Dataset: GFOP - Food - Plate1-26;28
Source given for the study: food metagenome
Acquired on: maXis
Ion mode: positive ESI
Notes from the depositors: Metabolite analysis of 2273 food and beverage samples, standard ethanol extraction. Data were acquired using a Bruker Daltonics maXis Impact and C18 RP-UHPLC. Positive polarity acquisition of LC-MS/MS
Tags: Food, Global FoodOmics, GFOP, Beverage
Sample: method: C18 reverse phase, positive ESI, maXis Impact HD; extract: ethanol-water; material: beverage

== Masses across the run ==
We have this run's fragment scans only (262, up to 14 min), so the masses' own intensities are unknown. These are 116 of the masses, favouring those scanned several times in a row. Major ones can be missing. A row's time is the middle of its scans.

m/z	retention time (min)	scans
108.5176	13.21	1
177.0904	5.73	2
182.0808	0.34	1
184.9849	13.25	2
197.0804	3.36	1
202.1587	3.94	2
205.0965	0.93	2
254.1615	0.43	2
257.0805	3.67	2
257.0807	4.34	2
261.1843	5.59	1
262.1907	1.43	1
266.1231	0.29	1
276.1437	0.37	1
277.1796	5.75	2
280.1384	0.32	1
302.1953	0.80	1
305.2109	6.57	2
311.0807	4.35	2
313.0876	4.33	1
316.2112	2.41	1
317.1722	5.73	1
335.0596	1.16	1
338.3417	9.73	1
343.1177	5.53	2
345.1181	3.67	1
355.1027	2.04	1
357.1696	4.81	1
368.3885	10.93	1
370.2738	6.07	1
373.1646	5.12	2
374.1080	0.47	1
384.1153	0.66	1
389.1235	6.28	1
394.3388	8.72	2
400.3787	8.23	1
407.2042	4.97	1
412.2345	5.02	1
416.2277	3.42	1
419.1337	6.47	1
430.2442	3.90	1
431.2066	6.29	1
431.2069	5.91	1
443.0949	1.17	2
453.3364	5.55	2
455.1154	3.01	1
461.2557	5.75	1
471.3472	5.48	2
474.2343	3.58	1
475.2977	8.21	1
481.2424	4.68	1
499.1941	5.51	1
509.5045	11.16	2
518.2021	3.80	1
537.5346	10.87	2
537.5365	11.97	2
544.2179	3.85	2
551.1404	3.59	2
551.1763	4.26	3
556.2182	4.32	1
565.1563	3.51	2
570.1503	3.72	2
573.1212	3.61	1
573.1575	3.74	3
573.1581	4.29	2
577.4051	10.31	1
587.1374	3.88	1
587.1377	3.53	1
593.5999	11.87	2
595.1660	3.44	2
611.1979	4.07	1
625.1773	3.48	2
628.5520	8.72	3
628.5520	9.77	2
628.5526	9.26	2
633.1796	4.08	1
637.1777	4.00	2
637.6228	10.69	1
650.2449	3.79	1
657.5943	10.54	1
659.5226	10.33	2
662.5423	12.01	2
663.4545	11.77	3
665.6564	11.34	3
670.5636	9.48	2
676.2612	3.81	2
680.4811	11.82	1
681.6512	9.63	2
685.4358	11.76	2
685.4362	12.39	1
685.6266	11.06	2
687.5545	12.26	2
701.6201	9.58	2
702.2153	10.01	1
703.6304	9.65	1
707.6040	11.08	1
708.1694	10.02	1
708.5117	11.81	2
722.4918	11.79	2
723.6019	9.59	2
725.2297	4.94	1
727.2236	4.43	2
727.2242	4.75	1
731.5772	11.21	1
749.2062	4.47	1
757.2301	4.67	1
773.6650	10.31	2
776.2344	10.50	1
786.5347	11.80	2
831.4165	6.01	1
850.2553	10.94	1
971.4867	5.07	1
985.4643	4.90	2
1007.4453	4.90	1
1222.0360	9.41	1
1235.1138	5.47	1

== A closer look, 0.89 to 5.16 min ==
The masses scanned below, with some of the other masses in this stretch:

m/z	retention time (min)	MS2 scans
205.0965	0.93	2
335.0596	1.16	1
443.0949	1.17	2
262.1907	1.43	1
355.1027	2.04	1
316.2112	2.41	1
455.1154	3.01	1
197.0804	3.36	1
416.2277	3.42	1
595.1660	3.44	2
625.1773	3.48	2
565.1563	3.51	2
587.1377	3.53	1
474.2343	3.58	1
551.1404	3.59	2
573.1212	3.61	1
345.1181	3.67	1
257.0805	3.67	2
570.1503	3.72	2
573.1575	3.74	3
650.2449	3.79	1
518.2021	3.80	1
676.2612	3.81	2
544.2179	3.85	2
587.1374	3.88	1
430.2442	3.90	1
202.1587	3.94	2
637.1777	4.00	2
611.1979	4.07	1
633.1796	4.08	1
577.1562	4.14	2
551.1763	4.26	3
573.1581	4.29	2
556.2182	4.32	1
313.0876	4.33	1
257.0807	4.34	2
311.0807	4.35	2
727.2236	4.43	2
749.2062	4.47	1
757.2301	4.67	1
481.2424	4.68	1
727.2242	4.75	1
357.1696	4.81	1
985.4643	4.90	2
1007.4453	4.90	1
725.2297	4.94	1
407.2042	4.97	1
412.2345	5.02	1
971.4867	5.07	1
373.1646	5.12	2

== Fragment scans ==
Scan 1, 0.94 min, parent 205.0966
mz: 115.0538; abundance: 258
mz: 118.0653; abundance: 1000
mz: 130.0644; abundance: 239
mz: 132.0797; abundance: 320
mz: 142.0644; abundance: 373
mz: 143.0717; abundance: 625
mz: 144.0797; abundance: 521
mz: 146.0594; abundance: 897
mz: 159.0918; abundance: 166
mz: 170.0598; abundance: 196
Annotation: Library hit: Tryptophan; C11H12N2O2; [M+H]+; NC(Cc1c[nH]c2ccccc12)C(=O)O. (Indoles and derivatives).
Assigned peaks:
- 170.0598: C11H8NO+ (H2O + NH3 lost)
- 159.0918: C10H11N2+ tryptophan immonium
- 146.0594: C9H8NO+ (C2H5NO lost)
- 144.0797: C10H10N+ (CH3NO2 lost)
- 143.0717: C10H9N+•
- 142.0644: C10H8N+ (CH5NO2 lost)
- 132.0797: C9H10N+ from *Cc1c[nH]c2ccccc12
- 130.0644: C9H8N+ indolylmethyl (quinolinium)
- 118.0653: C8H8N+ from *c1c[nH]c2ccccc12
- 115.0538: C9H7+ (C2H6N2O2 lost)

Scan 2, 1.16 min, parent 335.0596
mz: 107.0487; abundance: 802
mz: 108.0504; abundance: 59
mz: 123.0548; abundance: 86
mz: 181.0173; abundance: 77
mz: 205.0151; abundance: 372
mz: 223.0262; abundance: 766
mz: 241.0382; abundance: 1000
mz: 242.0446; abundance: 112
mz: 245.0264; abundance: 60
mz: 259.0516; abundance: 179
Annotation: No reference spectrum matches. Candidate ion formulas, none certain: C16H13ClFN2O3+ 0.09.

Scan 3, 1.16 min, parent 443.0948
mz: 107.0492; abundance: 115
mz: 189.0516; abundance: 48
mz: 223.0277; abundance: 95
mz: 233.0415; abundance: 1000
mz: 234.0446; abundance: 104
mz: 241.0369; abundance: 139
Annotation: Tentative composition C20H20NaO10+. Confidence 0.70.
Assigned peaks:
- 233.0415: C10H10NaO5+
- 189.0516: C9H10NaO3+
- 107.0492: C7H7O+

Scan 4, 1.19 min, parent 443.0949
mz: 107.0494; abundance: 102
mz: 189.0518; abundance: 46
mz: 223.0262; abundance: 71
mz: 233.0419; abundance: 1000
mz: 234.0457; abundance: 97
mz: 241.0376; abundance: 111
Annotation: Tentative composition C20H20NaO10+. Confidence 0.70.
Assigned peaks:
- 233.0419: C10H10NaO5+
- 189.0518: C9H10NaO3+
- 107.0494: C7H7O+

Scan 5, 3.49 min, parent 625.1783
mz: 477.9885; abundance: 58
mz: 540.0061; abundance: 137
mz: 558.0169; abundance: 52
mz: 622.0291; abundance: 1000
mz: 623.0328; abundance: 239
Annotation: Composition C28H33O16+; not identified further. Some main peaks are unassigned, so the spectrum may be mixed.

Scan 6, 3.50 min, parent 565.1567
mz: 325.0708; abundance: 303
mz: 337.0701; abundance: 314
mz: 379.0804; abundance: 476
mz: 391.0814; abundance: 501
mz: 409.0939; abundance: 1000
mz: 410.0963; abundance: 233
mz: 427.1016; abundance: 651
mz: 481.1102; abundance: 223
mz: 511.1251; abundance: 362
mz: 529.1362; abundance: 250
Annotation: [M+H]+ of Isoschaftoside (C26H28O14); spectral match. OC1C(O)COC(c2c(O)c(C3OC(CO)C(O)C(O)C3O)c3oc(-c4ccc(O)cc4)cc(=O)c3c2O)C1O. Class: Flavonoids.
Assigned peaks:
- 511.1251: C26H23O11+ (3 H2O lost)
- 481.1102: C25H21O10+
- 427.1016: C22H19O9+ (C4H10O5 lost)
- 337.0701: C19H13O6+
- 325.0708: C18H13O6+

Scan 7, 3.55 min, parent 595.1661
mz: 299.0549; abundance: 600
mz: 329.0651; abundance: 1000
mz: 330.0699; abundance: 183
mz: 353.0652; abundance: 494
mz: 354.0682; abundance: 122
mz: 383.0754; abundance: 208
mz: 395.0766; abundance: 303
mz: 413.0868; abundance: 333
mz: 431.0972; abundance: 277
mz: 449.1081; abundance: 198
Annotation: Composition C27H31O15+; not identified further. Confidence 1.00. Class: Flavonoids.
Assigned peaks:
- 449.1081: C21H21O11+ (C6H10O4 lost)
- 431.0972: C21H19O10+ (C6H12O5 lost)
- 413.0868: C21H17O9+ (C6H14O6 lost)
- 383.0754: C20H15O8+
- 353.0652: C19H13O7+
- 329.0651: C17H13O7+
- 299.0549: C16H11O6+

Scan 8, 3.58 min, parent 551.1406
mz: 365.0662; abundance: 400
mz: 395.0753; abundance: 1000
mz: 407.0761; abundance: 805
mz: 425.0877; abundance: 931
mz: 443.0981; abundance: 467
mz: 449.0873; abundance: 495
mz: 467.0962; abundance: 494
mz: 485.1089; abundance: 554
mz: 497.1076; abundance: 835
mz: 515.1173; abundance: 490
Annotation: Likely formula C25H26O14 ([M+H]+, ion C25H27O14+). Confidence 0.97.
Structure candidates for C25H26O14 [M+H]+, most likely first:
- 6,8-Di-C-arabionopyranosylluteolin, O=c1cc(-c2ccc(O)c(O)c2)oc2c(C3OCC(O)C(O)C3O)c(O)c(C3OCC(O)C(O)C3O)c(O)c12 20%
- other 80%
Assigned peaks:
- 515.1173: C25H23O12+ (2 H2O lost)
- 497.1076: C25H21O11+ (3 H2O lost)
- 485.1089: C24H21O11+
- 467.0962: C24H19O10+
- 449.0873: C24H17O9+
- 443.0981: C22H19O10+ (C3H8O4 lost)
- 425.0877: C22H17O9+
- 407.0761: C22H15O8+

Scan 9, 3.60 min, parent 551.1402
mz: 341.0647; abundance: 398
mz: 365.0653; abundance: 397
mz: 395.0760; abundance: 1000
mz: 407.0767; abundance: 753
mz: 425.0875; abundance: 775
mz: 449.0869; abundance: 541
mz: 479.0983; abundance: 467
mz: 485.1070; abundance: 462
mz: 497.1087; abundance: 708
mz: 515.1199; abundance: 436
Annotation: Likely formula C25H26O14 ([M+H]+, ion C25H27O14+). Confidence 0.97.
Structure candidates for C25H26O14 [M+H]+, most likely first:
- 6,8-Di-C-arabionopyranosylluteolin, O=c1cc(-c2ccc(O)c(O)c2)oc2c(C3OCC(O)C(O)C3O)c(O)c(C3OCC(O)C(O)C3O)c(O)c12 20%
- other 80%
Assigned peaks:
- 515.1199: C25H23O12+ (2 H2O lost)
- 497.1087: C25H21O11+ (3 H2O lost)
- 485.1070: C24H21O11+
- 479.0983: C25H19O10+
- 449.0869: C24H17O9+
- 425.0875: C22H17O9+
- 407.0767: C22H15O8+
- 341.0647: C18H13O7+

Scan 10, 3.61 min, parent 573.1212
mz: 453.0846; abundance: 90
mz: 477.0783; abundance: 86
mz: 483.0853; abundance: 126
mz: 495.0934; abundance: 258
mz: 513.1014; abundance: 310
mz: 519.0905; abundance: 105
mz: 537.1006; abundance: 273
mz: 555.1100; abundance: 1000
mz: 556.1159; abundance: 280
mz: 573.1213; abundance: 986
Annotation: Comes out with scan 8, and together they fit one molecule, C25H26O14, as [M+H]+ there and [M+Na]+ here. Tentatively 6,8-Di-C-arabionopyranosylluteolin, O=c1cc(-c2ccc(O)c(O)c2)oc2c(C3OCC(O)C(O)C3O)c(O)c(C3OCC(O)C(O)C3O)c(O)c12 or a related isomer (C25H26O14, [M+Na]+). Confidence 0.51.
Structure candidates for C25H26O14 [M+Na]+, most likely first:
- 6,8-Di-C-arabionopyranosylluteolin, O=c1cc(-c2ccc(O)c(O)c2)oc2c(C3OCC(O)C(O)C3O)c(O)c(C3OCC(O)C(O)C3O)c(O)c12 19%
- other 81%
Assigned peaks:
- 573.1213: C25H26NaO14+ precursor
- 555.1100: C25H24NaO13+ (H2O lost)
- 495.0934: C25H19O11+

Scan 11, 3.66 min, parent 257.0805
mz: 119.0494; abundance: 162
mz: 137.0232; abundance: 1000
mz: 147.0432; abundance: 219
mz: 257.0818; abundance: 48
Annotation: isoliquiritigenin, C15H12O4, [M+H]+, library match (level 2). SMILES O=C(C=Cc1ccc(O)cc1)c1ccc(O)cc1O Ambiguous: Liquiritigenin (O=C1CC(c2ccc(O)cc2)Oc2cc(O)ccc21) fits too. Compound class: Phenylpropanoids and polyketides / Linear 1,3-diarylpropanoids.
Assigned peaks:
- 257.0818: C15H13O4+ precursor
- 147.0432: C9H7O2+ (C6H6O2 lost)
- 137.0232: C7H5O3+ (C8H8O lost)
- 119.0494: C8H7O+ (C7H6O3 lost)

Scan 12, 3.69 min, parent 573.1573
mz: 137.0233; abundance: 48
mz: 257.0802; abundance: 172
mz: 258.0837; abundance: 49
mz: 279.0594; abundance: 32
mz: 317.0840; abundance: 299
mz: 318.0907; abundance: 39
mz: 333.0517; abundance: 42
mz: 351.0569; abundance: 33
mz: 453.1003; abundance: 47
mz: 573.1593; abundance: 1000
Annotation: Likely formula C26H30O13 ([M+Na]+, ion C26H30NaO13+). Confidence 0.91.
Structure candidates for C26H30O13 [M+Na]+, most likely first:
- Neoliquiritin 2''-apioside, O=C1CC(c2ccc(O)cc2)Oc2cc(OC3OC(CO)C(O)C(O)C3OC3OCC(O)(CO)C3O)ccc21 19%
- Isoliquiritin apioside, O=C(C=Cc1ccc(OC2OC(CO)C(O)C(O)C2OC2OCC(O)(CO)C2O)cc1)c1ccc(O)cc1O 12%
- Licraside, O=C(C=Cc1ccc(O)cc1)c1ccc(OC2OC(CO)C(O)C(O)C2OC2OCC(O)(CO)C2O)cc1O 6%
- Liquiritin apioside, O=C1CC(c2ccc(OC3OC(CO)C(O)C(O)C3OC3OCC(O)(CO)C3O)cc2)Oc2cc(O)ccc21 6%
- other 57%
Assigned peaks:
- 573.1593: C26H30NaO13+ precursor
- 351.0569: C12H15O12+
- 257.0802: C15H13O4+
- 137.0233: C7H5O3+

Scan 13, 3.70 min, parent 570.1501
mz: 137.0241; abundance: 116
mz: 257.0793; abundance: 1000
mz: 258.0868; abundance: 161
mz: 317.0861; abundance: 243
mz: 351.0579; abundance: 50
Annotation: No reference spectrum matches. Candidate ion formulas, none certain: C21H34NO13P2+ 0.13.

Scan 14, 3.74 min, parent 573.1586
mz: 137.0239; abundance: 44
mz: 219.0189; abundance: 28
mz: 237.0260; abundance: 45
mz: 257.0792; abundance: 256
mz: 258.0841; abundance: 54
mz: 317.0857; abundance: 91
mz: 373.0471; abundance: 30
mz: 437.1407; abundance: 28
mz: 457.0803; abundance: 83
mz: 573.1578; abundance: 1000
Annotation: Tentative composition C26H30NaO13+. A better scan would help confirm this. Confidence 0.89.
Assigned peaks:
- 573.1578: C26H30NaO13+ precursor
- 317.0857: C13H17O9+
- 137.0239: C7H5O3+

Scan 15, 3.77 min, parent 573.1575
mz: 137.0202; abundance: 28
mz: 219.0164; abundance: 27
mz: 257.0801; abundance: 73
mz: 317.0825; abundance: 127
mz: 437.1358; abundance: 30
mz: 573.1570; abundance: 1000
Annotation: Composition C26H30NaO13+; not identified further. Confidence 0.91.
Assigned peaks:
- 573.1570: C26H30NaO13+ precursor
- 317.0825: C11H18NaO9+
- 257.0801: C15H13O4+
- 137.0202: C5H6NaO3+

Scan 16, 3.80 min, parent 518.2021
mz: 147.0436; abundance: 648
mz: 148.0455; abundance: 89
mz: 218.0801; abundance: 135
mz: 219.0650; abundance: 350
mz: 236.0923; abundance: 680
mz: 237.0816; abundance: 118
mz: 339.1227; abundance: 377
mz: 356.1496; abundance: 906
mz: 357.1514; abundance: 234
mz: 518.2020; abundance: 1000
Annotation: Likely formula C26H31NO10 ([M+H]+, ion C26H32NO10+). Confidence 0.88. Class: Flavonoids.
Assigned peaks:
- 518.2020: C26H32NO10+ precursor
- 356.1496: C20H22NO5+ (C6H10O5 lost)
- 339.1227: C20H19O5+ (C6H13NO5 lost)
- 236.0923: C12H14NO4+
- 219.0650: C12H11O4+
- 218.0801: C12H12NO3+
- 147.0436: C9H7O2+

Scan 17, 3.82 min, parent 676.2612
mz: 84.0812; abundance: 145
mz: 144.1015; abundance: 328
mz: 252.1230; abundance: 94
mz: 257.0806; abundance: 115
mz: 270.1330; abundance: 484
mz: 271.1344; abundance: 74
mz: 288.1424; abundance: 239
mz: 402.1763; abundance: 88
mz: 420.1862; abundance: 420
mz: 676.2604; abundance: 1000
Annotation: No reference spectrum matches. No formula scored well. Fragments with one fitting formula: 84.0812 C5H10N+. Possible markers: 84.0812 (lysine or pipecolate immonium).

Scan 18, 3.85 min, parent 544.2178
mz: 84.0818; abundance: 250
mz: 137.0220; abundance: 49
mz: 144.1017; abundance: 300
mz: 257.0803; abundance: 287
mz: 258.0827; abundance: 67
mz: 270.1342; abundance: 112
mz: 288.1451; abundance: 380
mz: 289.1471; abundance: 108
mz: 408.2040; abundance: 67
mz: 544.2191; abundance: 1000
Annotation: Likely formula C28H33NO10 ([M+H]+, ion C28H34NO10+). Confidence 0.94.
Assigned peaks:
- 544.2191: C28H34NO10+ precursor
- 288.1451: C13H22NO6+
- 270.1342: C13H20NO5+
- 257.0803: C15H13O4+
- 144.1017: C7H14NO2+
- 137.0220: C7H5O3+

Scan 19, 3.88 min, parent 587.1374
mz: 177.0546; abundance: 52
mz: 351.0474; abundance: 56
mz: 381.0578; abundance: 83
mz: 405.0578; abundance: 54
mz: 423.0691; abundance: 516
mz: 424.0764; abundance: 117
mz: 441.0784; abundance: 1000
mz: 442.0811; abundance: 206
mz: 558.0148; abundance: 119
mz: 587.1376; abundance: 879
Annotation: Tentatively 6-C-[2-O-rhamnopyranosyl-(1''->2')]-xylopyranosylluteolin, CC1OC(OC2C(c3c(O)cc4oc(-c5ccc(O)c(O)c5)cc(=O)c4c3O)OCC(O)C2O)C(O)C(O)C1O or a related isomer (C26H28O14, [M+Na]+). Confidence 0.52. Class: Flavonoids.
Assigned peaks:
- 587.1376: C26H28NaO14+ precursor
- 441.0784: C20H18NaO10+ (C6H10O4 lost)
- 424.0764: C20H17NaO9+•
- 423.0691: C20H16NaO9+ (C6H12O5 lost)
- 405.0578: C20H14NaO8+ (C6H14O6 lost)
- 177.0546: C10H9O3+

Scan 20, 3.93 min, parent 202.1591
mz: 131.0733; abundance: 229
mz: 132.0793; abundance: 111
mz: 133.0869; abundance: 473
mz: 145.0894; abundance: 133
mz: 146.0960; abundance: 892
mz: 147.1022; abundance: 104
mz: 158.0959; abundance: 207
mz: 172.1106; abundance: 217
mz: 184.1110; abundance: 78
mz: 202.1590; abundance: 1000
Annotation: Likely formula C14H19N ([M+H]+, ion C14H20N+). Confidence 0.89.
Assigned peaks:
- 202.1590: C14H20N+ precursor
- 172.1106: C12H14N+ (C2H6 lost)
- 158.0959: C11H12N+ (C3H8 lost)
- 146.0960: C10H12N+ (C4H8 lost)
- 131.0733: C9H9N+•

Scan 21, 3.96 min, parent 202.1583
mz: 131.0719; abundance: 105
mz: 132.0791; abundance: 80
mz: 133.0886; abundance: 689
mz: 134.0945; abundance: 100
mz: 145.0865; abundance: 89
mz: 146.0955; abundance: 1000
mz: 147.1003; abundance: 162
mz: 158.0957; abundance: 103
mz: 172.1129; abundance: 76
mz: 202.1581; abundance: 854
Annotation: Likely formula C14H19N ([M+H]+, ion C14H20N+). Confidence 0.89.
Assigned peaks:
- 202.1581: C14H20N+ precursor
- 158.0957: C11H12N+ (C3H8 lost)
- 146.0955: C10H12N+ (C4H8 lost)
- 131.0719: C9H9N+•

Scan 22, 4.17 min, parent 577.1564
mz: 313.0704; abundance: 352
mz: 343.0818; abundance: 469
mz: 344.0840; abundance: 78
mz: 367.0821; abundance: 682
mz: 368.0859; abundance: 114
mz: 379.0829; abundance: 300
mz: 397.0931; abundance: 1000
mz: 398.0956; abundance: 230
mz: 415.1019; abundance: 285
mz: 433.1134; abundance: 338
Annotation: Composition C27H29O14+; not identified further. Confidence 0.99. Class: Flavonoids.
Assigned peaks:
- 433.1134: C21H21O10+ (C6H8O4 lost)
- 415.1019: C21H19O9+ (C6H10O5 lost)
- 397.0931: C21H17O8+ (C6H12O6 lost)
- 367.0821: C20H15O7+
- 343.0818: C18H15O7+
- 313.0704: C17H13O6+

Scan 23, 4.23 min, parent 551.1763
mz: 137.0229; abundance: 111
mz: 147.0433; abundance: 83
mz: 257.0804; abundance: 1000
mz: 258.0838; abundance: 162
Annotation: Likely formula C26H30O13 ([M+H]+, ion C26H31O13+). Confidence 0.98. Class: Flavonoids.
Structure candidates for C26H30O13 [M+H]+, most likely first:
- Neoliquiritin 2''-apioside, O=C1CC(c2ccc(O)cc2)Oc2cc(OC3OC(CO)C(O)C(O)C3OC3OCC(O)(CO)C3O)ccc21 26%
- Liquiritin apioside, O=C1CC(c2ccc(OC3OC(CO)C(O)C(O)C3OC3OCC(O)(CO)C3O)cc2)Oc2cc(O)ccc21 16%
- Isoliquiritin apioside, O=C(C=Cc1ccc(OC2OC(CO)C(O)C(O)C2OC2OCC(O)(CO)C2O)cc1)c1ccc(O)cc1O 9%
- Liguiritigenin-7-O-apiosyl-4'-O-glucoside, O=C1CC(c2ccc(OC3OC(CO)C(O)C(O)C3O)cc2)Oc2cc(OC3OCC(O)(CO)C3O)ccc21 5%
- other 44%
Assigned peaks:
- 257.0804: C15H13O4+
- 147.0433: C9H7O2+
- 137.0229: C7H5O3+

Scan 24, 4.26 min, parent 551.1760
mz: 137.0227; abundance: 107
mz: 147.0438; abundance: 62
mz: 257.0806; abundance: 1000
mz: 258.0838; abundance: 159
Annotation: Likely formula C26H30O13 ([M+H]+, ion C26H31O13+). Confidence 0.98. Class: Flavonoids.
Structure candidates for C26H30O13 [M+H]+, most likely first:
- Neoliquiritin 2''-apioside, O=C1CC(c2ccc(O)cc2)Oc2cc(OC3OC(CO)C(O)C(O)C3OC3OCC(O)(CO)C3O)ccc21 26%
- Liquiritin apioside, O=C1CC(c2ccc(OC3OC(CO)C(O)C(O)C3OC3OCC(O)(CO)C3O)cc2)Oc2cc(O)ccc21 16%
- Isoliquiritin apioside, O=C(C=Cc1ccc(OC2OC(CO)C(O)C(O)C2OC2OCC(O)(CO)C2O)cc1)c1ccc(O)cc1O 9%
- Liguiritigenin-7-O-apiosyl-4'-O-glucoside, O=C1CC(c2ccc(OC3OC(CO)C(O)C(O)C3O)cc2)Oc2cc(OC3OCC(O)(CO)C3O)ccc21 5%
- other 44%
Assigned peaks:
- 257.0806: C15H13O4+
- 147.0438: C9H7O2+
- 137.0227: C7H5O3+

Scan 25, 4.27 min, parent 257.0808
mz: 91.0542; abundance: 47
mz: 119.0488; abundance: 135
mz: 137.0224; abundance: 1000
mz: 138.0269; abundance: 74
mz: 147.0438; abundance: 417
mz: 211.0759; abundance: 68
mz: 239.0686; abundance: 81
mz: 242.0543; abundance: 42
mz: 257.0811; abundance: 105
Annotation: Composition C15H13O4+; not identified further. Confidence 1.00. Class: Linear 1,3-diarylpropanoids.
Assigned peaks:
- 257.0811: C15H13O4+ precursor
- 239.0686: C15H11O3+ (H2O lost)
- 211.0759: C14H11O2+ (CH2O2 lost)
- 147.0438: C9H7O2+ (C6H6O2 lost)
- 137.0224: C7H5O3+ (C8H8O lost)
- 119.0488: C8H7O+ (C7H6O3 lost)
- 91.0542: C7H7+ (C8H6O4 lost)

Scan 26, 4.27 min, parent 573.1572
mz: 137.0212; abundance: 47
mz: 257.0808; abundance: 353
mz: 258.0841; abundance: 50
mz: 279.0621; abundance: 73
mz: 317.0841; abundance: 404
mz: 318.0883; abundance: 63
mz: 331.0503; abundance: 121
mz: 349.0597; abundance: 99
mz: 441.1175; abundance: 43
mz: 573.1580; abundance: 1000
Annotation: Appears at about the same time as scan 23, and together they fit one molecule, C26H30O13, as [M+H]+ there and [M+Na]+ here. The ion is then C26H30NaO13+.
Assigned peaks:
- 573.1580: C26H30NaO13+ precursor
- 441.1175: C23H21O9+
- 331.0503: C9H15O13+
- 279.0621: C15H12NaO4+
- 257.0808: C15H13O4+
- 137.0212: C5H6NaO3+

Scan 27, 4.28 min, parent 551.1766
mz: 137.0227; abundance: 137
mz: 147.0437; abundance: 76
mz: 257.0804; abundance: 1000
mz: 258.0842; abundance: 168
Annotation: Likely formula C26H30O13 ([M+H]+, ion C26H31O13+). Confidence 0.98. Class: Flavonoids.
Structure candidates for C26H30O13 [M+H]+, most likely first:
- Neoliquiritin 2''-apioside, O=C1CC(c2ccc(O)cc2)Oc2cc(OC3OC(CO)C(O)C(O)C3OC3OCC(O)(CO)C3O)ccc21 26%
- Liquiritin apioside, O=C1CC(c2ccc(OC3OC(CO)C(O)C(O)C3OC3OCC(O)(CO)C3O)cc2)Oc2cc(O)ccc21 16%
- Isoliquiritin apioside, O=C(C=Cc1ccc(OC2OC(CO)C(O)C(O)C2OC2OCC(O)(CO)C2O)cc1)c1ccc(O)cc1O 9%
- Liguiritigenin-7-O-apiosyl-4'-O-glucoside, O=C1CC(c2ccc(OC3OC(CO)C(O)C(O)C3O)cc2)Oc2cc(OC3OCC(O)(CO)C3O)ccc21 5%
- other 44%
Assigned peaks:
- 257.0804: C15H13O4+
- 147.0437: C9H7O2+
- 137.0227: C7H5O3+

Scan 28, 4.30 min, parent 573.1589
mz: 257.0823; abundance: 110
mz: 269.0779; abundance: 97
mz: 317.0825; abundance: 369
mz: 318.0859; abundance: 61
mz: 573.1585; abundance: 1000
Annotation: Elutes with scan 23, and the two masses fit one molecule, C26H30O13, as [M+H]+ there and [M+Na]+ here. The ion is then C26H30NaO13+.
Structure candidates for C26H30O13 [M+Na]+, most likely first:
- Isoliquiritin apioside, O=C(C=Cc1ccc(OC2OC(CO)C(O)C(O)C2OC2OCC(O)(CO)C2O)cc1)c1ccc(O)cc1O 6%
- Liquiritin apioside, O=C1CC(c2ccc(OC3OC(CO)C(O)C(O)C3OC3OCC(O)(CO)C3O)cc2)Oc2cc(O)ccc21 4%
- other 90%
Assigned peaks:
- 573.1585: C26H30NaO13+ precursor
- 317.0825: C11H18NaO9+
- 269.0779: C14H14NaO4+

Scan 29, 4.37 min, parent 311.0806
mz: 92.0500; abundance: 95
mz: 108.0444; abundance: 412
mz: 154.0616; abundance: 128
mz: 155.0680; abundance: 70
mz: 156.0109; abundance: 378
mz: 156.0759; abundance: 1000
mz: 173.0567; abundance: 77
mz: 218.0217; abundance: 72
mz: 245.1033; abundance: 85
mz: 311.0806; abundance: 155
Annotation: [M+H]+ of C12H14N4O4S, probably Sulfadimethoxine, COc1cc(NS(=O)(=O)c2ccc(N)cc2)nc(OC)n1. Confidence 0.79. Class: Benzene and substituted derivatives.
Structure candidates for C12H14N4O4S [M+H]+, most likely first:
- Sulfadimethoxine, COc1cc(NS(=O)(=O)c2ccc(N)cc2)nc(OC)n1 79%
- sulphamoprine, COc1cc(OC)nc(NS(=O)(=O)c2ccc(N)cc2)n1 9%
- Sulfadoxine, COc1ncnc(NS(=O)(=O)c2ccc(N)cc2)c1OC 5%
- other 7%
Assigned peaks:
- 311.0806: C12H15N4O4S+ precursor
- 245.1033: C12H13N4O2+ (H2O2S lost)
- 218.0217: C6H8N3O4S+ from *S(=O)(=O)Nc1cc(OC)nc(OC)n1
- 156.0759: C6H10N3O2+ from *Nc1cc(OC)nc(OC)n1
- 156.0109: C6H6NO2S+ from *S(=O)(=O)c1ccc(N)cc1
- 108.0444: C6H6NO+
- 92.0500: C6H6N+ from *c1ccc(N)cc1

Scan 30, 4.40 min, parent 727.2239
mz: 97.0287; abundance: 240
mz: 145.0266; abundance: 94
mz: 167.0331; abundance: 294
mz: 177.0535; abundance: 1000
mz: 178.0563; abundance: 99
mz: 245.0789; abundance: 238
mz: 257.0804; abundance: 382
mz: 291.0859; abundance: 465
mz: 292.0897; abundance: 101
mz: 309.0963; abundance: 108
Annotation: Composition C36H39O16+; not identified further. Confidence 0.92. Class: Flavonoids.
Assigned peaks:
- 309.0963: C15H17O7+
- 291.0859: C15H15O6+
- 257.0804: C15H13O4+
- 245.0789: C14H13O4+
- 177.0535: C10H9O3+
- 167.0331: C8H7O4+
- 97.0287: C5H5O2+

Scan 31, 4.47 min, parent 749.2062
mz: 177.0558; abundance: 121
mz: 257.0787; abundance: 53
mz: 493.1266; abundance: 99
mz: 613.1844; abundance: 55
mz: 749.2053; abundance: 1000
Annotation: Tentative composition C36H38NaO16+. Confidence 0.84. Class: Flavonoids.
Assigned peaks:
- 749.2053: C36H38NaO16+ precursor
- 613.1844: C29H34NaO13+ (C7H4O3 lost)
- 493.1266: C28H22NaO7+

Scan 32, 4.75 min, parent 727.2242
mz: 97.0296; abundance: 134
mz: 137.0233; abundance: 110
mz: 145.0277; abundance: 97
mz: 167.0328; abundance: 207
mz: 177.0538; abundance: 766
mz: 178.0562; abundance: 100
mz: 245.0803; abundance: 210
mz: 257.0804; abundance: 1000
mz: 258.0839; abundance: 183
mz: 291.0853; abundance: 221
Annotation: Composition C36H39O16+; not identified further. Confidence 0.92. Class: Flavonoids.
Assigned peaks:
- 291.0853: C15H15O6+
- 257.0804: C15H13O4+
- 245.0803: C14H13O4+
- 177.0538: C10H9O3+
- 167.0328: C8H7O4+
- 145.0277: C9H5O2+
- 137.0233: C7H5O3+

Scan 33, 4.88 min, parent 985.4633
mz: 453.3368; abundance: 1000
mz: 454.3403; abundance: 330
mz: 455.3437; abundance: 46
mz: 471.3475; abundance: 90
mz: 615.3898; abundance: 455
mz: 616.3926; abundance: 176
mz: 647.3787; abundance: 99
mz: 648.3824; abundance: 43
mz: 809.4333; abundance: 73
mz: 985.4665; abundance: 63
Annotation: Tentatively CC1(C(=O)OC2OC(CO)C(O)C(O)C2O)CCC2(C)CCC3(C)C(=CC(=O)C4C5(C)CCC(OC6OC(C(=O)O)C(O)C(O)C6OC6OC(C(=O)O)C(O)C(O)C6O)C(C)(C)C5CCC43C)C2C1 or a related isomer (C48H72O21, [M+H]+). Confidence 0.62.
Assigned peaks:
- 985.4665: C48H73O21+ precursor
- 647.3787: C36H55O10+
- 471.3475: C30H47O4+
- 453.3368: C30H45O3+

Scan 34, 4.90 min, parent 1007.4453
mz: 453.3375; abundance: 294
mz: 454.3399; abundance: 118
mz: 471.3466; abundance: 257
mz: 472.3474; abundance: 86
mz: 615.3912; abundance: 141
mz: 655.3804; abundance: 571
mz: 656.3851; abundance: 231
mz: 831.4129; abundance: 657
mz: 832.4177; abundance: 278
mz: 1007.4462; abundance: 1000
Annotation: Comes out with scan 33, and together they fit one molecule, C48H72O21, as [M+H]+ there and [M+Na]+ here. So this ion is probably C48H72NaO21+.
Structure candidates for C48H72O21 [M+Na]+, most likely first:
- CC1(C(=O)OC2OC(CO)C(O)C(O)C2O)CCC2(C)CCC3(C)C(=CC(=O)C4C5(C)CCC(OC6OC(C(=O)O)C(O)C(O)C6OC6OC(C(=O)O)C(O)C(O)C6O)C(C)(C)C5CCC43C)C2C1 40%
- other 60%
Assigned peaks:
- 1007.4462: C48H72NaO21+ precursor
- 471.3466: C30H47O4+
- 453.3375: C30H45O3+

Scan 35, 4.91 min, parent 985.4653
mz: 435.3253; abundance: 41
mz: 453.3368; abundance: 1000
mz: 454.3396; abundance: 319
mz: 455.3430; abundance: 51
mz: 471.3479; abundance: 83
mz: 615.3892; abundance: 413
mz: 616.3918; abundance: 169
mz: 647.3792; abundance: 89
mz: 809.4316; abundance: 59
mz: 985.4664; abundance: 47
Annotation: Tentatively CC1(C(=O)OC2OC(CO)C(O)C(O)C2O)CCC2(C)CCC3(C)C(=CC(=O)C4C5(C)CCC(OC6OC(C(=O)O)C(O)C(O)C6OC6OC(C(=O)O)C(O)C(O)C6O)C(C)(C)C5CCC43C)C2C1 or a related isomer (C48H72O21, [M+H]+). Confidence 0.62.
Assigned peaks:
- 985.4664: C48H73O21+ precursor
- 809.4316: C42H65O15+ (C6H8O6 lost)
- 615.3892: C36H55O8+
- 471.3479: C30H47O4+
- 453.3368: C30H45O3+
- 435.3253: C30H43O2+

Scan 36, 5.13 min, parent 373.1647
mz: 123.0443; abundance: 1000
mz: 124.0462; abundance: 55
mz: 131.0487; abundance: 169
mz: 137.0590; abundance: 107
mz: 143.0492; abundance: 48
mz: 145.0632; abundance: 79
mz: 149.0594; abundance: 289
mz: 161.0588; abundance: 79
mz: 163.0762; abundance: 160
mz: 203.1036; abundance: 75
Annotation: Likely formula C21H24O6 ([M+H]+, ion C21H25O6+). Confidence 0.81.
Assigned peaks:
- 161.0588: C10H9O2+
- 149.0594: C9H9O2+
- 143.0492: C10H7O+
- 137.0590: C8H9O2+
- 131.0487: C9H7O+
- 123.0443: C7H7O2+

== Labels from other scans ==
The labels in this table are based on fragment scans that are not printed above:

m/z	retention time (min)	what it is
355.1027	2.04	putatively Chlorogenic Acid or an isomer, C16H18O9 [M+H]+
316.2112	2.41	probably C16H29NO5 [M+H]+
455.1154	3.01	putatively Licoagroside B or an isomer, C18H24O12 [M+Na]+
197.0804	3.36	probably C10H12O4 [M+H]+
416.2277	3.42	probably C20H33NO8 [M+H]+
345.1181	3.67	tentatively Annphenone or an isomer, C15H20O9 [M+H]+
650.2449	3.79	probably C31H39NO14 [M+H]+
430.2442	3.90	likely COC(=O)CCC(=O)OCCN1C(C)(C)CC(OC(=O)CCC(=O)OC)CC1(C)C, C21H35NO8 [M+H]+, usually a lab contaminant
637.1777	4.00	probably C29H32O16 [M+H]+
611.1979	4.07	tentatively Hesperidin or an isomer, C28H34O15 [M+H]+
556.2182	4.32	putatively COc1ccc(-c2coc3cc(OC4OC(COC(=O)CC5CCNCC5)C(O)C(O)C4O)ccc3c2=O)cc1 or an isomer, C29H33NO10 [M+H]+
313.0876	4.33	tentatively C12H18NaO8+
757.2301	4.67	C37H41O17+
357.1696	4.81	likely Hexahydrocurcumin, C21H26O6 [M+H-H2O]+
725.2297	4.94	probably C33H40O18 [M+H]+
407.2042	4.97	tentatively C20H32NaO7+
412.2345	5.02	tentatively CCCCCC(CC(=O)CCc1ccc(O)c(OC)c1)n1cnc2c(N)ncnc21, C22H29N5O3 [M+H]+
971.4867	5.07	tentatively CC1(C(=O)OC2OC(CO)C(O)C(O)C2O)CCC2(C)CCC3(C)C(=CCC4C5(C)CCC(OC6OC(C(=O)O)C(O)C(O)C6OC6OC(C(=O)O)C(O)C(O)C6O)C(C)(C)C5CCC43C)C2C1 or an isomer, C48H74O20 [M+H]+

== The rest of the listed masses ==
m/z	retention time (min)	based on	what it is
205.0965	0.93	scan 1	putatively Tryptophan, C11H12N2O2 [M+H]+
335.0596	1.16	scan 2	unassigned
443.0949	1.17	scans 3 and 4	tentatively C20H20NaO10+
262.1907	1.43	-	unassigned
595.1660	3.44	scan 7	C27H31O15+
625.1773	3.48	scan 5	probably C28H33O16+ (the spectrum may be mixed)
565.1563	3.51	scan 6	putatively Isoschaftoside, C26H28O14 [M+H]+
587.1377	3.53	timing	probably [M+Na]+ of the molecule that gives 565.1563 (putatively Isoschaftoside)
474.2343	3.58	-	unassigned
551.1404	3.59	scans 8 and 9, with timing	probably [M+H]+ of the molecule that gives 573.1212 (tentatively 6,8-Di-C-arabionopyranosylluteolin or an isomer)
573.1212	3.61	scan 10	tentatively 6,8-Di-C-arabionopyranosylluteolin or an isomer, C25H26O14 [M+Na]+
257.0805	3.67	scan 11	putatively isoliquiritigenin or an isomer, C15H12O4 [M+H]+
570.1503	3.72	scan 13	unassigned
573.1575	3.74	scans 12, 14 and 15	probably C26H30O13 [M+Na]+
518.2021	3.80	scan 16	probably C26H31NO10 [M+H]+
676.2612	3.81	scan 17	unassigned
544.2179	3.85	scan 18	probably C28H33NO10 [M+H]+
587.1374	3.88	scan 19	tentatively 6-C-[2-O-rhamnopyranosyl-(1''->2')]-xylopyranosylluteolin or an isomer, C26H28O14 [M+Na]+
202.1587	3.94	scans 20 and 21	probably C14H19N [M+H]+
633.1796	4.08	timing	probably [M+Na]+ of the molecule that gives 611.1979 (tentatively Hesperidin or an isomer)
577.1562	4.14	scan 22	C27H29O14+
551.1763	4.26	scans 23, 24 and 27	probably C26H30O13 [M+H]+
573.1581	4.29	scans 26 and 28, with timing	probably [M+Na]+ of the molecule that gives 551.1763 (C26H30O13)
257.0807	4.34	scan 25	C15H13O4+
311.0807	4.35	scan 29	likely Sulfadimethoxine, C12H14N4O4S [M+H]+, often an added standard
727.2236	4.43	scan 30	C36H39O16+
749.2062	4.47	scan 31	tentatively C36H38NaO16+
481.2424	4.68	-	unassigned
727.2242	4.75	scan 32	C36H39O16+
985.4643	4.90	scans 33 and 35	tentatively CC1(C(=O)OC2OC(CO)C(O)C(O)C2O)CCC2(C)CCC3(C)C(=CC(=O)C4C5(C)CCC(OC6OC(C(=O)O)C(O)C(O)C6OC6OC(C(=O)O)C(O)C(O)C6O)C(C)(C)C5CCC43C)C2C1 or an isomer, C48H72O21 [M+H]+
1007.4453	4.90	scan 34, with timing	probably [M+Na]+ of the molecule that gives 985.4643 (C48H72O21)
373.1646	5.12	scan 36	probably C21H24O6 [M+H]+

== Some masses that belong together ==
- At 3.51 min, 2 masses probably come from one molecule, putatively Isoschaftoside (C26H28O14): 565.1563 [M+H]+ and 587.1377 [M+Na]+.
- At 3.61 min, 2 masses probably come from one molecule, tentatively 6,8-Di-C-arabionopyranosylluteolin or an isomer (C25H26O14): 573.1212 [M+Na]+ and 551.1404 [M+H]+.
- At 4.07 min, 2 masses probably come from one molecule, tentatively Hesperidin or an isomer (C28H34O15): 611.1979 [M+H]+ and 633.1796 [M+Na]+.
- At 4.26 min, 2 masses probably come from one molecule, C26H30O13: 551.1763 [M+H]+ and 573.1581 [M+Na]+.
- At 4.90 min, 2 masses probably come from one molecule, tentatively CC1(C(=O)OC2OC(CO)C(O)C(O)C2O)CCC2(C)CCC3(C)C(=CC(=O)C4C5(C)CCC(OC6OC(C(=O)O)C(O)C(O)C6OC6OC(C(=O)O)C(O)C(O)C6O)C(C)(C)C5CCC43C)C2C1 or an isomer (C48H72O21): 985.4643 [M+H]+ and 1007.4453 [M+Na]+.